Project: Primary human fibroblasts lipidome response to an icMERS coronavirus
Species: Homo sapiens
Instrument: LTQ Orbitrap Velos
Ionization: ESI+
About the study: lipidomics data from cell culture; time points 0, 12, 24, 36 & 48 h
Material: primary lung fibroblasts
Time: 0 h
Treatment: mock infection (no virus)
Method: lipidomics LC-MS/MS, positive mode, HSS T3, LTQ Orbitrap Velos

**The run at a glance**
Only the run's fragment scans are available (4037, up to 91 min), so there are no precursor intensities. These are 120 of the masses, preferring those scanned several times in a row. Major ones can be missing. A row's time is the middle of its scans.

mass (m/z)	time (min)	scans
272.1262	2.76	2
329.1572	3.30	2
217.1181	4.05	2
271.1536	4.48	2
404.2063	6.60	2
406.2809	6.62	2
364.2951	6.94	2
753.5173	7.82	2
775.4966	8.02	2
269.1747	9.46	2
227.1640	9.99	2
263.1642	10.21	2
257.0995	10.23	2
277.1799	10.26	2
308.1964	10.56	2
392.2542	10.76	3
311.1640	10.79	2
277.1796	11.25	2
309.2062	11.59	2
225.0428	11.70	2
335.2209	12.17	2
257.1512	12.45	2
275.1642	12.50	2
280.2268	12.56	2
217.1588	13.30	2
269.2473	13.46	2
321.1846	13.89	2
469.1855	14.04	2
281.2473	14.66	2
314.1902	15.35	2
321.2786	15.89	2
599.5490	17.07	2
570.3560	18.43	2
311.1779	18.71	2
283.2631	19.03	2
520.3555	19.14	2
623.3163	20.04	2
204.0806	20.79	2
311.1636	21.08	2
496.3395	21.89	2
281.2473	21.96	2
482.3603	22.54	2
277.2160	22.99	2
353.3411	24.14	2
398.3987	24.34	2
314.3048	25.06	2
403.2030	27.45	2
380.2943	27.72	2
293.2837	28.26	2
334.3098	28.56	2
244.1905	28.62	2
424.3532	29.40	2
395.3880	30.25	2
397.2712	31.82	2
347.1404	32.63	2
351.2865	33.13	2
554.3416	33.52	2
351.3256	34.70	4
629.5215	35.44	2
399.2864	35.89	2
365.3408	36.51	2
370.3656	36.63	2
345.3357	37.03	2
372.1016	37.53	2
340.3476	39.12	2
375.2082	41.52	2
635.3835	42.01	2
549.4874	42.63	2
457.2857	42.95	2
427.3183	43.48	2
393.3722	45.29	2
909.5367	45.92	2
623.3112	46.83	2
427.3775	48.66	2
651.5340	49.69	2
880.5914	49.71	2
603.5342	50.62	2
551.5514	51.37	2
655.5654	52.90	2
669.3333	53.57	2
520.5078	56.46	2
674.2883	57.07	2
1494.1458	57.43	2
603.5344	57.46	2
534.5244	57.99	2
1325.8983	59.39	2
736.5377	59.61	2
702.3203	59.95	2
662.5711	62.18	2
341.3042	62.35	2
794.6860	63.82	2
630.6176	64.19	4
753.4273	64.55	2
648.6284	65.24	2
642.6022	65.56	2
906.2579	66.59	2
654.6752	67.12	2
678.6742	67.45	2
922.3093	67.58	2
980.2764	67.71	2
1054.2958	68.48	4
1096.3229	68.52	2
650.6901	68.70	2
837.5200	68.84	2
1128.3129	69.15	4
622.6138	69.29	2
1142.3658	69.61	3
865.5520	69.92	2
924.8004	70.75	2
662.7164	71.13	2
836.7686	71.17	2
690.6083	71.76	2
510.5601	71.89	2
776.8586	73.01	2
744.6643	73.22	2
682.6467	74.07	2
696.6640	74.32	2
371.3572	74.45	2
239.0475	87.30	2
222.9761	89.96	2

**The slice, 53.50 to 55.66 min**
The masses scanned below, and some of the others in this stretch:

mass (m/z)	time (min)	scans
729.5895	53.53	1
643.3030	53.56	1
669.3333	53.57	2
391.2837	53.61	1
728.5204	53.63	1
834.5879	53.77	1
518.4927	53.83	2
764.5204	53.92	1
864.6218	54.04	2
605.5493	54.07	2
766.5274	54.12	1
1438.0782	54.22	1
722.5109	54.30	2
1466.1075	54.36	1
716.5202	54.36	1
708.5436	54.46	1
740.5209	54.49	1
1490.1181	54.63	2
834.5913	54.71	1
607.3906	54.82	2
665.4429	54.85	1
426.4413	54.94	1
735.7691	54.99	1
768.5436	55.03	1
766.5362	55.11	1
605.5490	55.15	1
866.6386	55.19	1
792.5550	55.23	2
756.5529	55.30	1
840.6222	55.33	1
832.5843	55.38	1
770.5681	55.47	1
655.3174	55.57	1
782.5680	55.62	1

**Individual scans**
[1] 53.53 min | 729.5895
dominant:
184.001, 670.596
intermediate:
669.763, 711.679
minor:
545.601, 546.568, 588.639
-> Ion formula probably C41H82N2O6P+. Confidence 0.73.
Assigned peaks: 184.001 C3H7NO6P+

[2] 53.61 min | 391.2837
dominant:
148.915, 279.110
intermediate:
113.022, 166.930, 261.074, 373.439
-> Ion formula probably C24H39O4+. Much of the strong signal is not assigned to this ion.

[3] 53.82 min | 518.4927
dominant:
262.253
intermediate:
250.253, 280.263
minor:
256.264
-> Ion formula C34H64NO2+; adduct and structure open. Confidence 1.00. Class: Sphingolipids.
Assigned peaks: 250.253 C17H32N+; 262.253 C18H32N+; 280.263 C18H34NO+

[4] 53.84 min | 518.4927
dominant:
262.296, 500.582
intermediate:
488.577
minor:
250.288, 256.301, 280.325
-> Ion formula C34H64NO2+; adduct and structure open. This scan alone may not settle the call. Much of the strong signal is not assigned to this ion.

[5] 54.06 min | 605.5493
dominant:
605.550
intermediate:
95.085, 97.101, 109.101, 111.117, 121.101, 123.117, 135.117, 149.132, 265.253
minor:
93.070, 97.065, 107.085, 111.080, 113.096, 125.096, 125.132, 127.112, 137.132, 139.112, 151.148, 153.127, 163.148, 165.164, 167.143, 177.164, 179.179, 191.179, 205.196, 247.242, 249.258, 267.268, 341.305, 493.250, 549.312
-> C39H73O4+; most likely C39H74O5 as [M+H-H2O]+. No structure assigned. Confidence 0.95. Class: Glycerolipids.
Assigned peaks: 93.070 C7H9+; 95.085 C7H11+; 97.101 C7H13+; 107.085 C8H11+; 109.101 C8H13+; 111.080 C7H11O+; 111.117 C8H15+; 121.101 C9H13+; 123.117 C9H15+; 125.132 C9H17+; 135.117 C10H15+; 137.132 C10H17+; 149.132 C11H17+; 151.148 C11H19+; 153.127 C10H17O+; 163.148 C12H19+; 165.164 C12H21+; 177.164 C13H21+; 179.179 C13H23+; 247.242 C18H31+; 249.258 C18H33+; 265.253 C18H33O+; 267.268 C18H35O+; 341.305 C21H41O3+; 605.550 C39H73O4+ (precursor)

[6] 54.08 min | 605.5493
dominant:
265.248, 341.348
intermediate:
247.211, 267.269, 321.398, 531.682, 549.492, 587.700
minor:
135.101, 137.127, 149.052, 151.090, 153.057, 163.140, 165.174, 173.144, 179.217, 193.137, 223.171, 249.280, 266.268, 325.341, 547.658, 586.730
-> Ion formula probably C39H73O4+.

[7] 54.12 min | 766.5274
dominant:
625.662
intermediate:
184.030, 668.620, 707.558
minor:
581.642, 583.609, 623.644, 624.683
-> Ion formula probably C43H75NO8P+. The selected precursor is its M+2 isotope peak.

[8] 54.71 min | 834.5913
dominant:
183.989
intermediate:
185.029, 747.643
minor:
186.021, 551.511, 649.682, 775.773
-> Ion formula probably C48H83NO8P+. The selected precursor is its M+2 isotope peak.

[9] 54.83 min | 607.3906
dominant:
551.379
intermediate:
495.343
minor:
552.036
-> Ion formula probably C38H56O4P+. This scan alone may not settle the call. Much of the strong signal is not assigned to this ion.

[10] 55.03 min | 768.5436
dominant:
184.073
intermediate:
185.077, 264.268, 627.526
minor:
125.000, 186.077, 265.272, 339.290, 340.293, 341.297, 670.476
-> Ion formula probably C43H77NO8P+. The selected precursor is its M+2 isotope peak. Confidence 0.82.

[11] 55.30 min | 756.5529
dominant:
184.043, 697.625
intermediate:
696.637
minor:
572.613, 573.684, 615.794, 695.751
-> Ion formula probably C42H79NO8P+. Much of the strong signal is not assigned to this ion.

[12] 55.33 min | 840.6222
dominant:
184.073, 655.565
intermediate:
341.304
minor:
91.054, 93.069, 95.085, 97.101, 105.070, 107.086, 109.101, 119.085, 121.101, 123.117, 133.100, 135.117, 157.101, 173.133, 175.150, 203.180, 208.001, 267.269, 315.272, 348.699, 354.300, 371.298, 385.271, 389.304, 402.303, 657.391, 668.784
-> By mass alone: 109.101 C8H13+, 95.085 C7H11+.

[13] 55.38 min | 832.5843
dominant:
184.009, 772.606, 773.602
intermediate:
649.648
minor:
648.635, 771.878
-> Ion formula probably C48H83NO8P+. This scan alone may not settle the call.

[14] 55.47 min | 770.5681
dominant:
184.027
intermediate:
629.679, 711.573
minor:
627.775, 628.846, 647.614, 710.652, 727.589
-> Ion formula probably C43H81NO8P+.

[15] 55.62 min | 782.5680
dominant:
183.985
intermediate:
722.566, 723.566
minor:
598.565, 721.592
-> Ion formula probably C44H81NO8P+. Much of the strong signal is not assigned to this ion.

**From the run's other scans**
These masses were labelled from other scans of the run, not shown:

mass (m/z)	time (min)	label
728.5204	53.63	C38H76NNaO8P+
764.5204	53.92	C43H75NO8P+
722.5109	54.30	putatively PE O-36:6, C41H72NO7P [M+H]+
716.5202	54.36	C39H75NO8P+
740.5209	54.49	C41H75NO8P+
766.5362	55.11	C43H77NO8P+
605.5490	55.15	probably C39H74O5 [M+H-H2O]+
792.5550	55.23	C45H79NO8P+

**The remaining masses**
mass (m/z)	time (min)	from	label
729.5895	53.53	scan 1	tentatively C41H82N2O6P+
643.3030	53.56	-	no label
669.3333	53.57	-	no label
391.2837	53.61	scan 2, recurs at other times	tentatively C24H39O4+ (the spectrum may be mixed) (perhaps background, or a peak's tail)
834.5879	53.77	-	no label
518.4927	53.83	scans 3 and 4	C34H64NO2+
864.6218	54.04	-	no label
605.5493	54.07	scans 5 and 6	probably C39H74O5 [M+H-H2O]+
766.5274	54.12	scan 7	perhaps an isotope peak of C43H75NO8P+
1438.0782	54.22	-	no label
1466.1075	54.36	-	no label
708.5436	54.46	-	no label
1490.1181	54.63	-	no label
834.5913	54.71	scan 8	perhaps an isotope peak of C48H83NO8P+
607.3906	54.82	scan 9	tentatively C38H56O4P+ (the spectrum may be mixed)
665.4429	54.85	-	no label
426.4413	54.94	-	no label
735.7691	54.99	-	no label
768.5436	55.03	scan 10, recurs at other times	perhaps an isotope peak of C43H77NO8P+ (perhaps background, or a peak's tail)
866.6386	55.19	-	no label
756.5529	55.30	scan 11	tentatively C42H79NO8P+ (the spectrum may be mixed)
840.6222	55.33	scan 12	no label
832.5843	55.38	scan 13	tentatively C48H83NO8P+
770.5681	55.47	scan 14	tentatively C43H81NO8P+
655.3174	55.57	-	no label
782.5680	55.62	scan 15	tentatively C44H81NO8P+ (the spectrum may be mixed)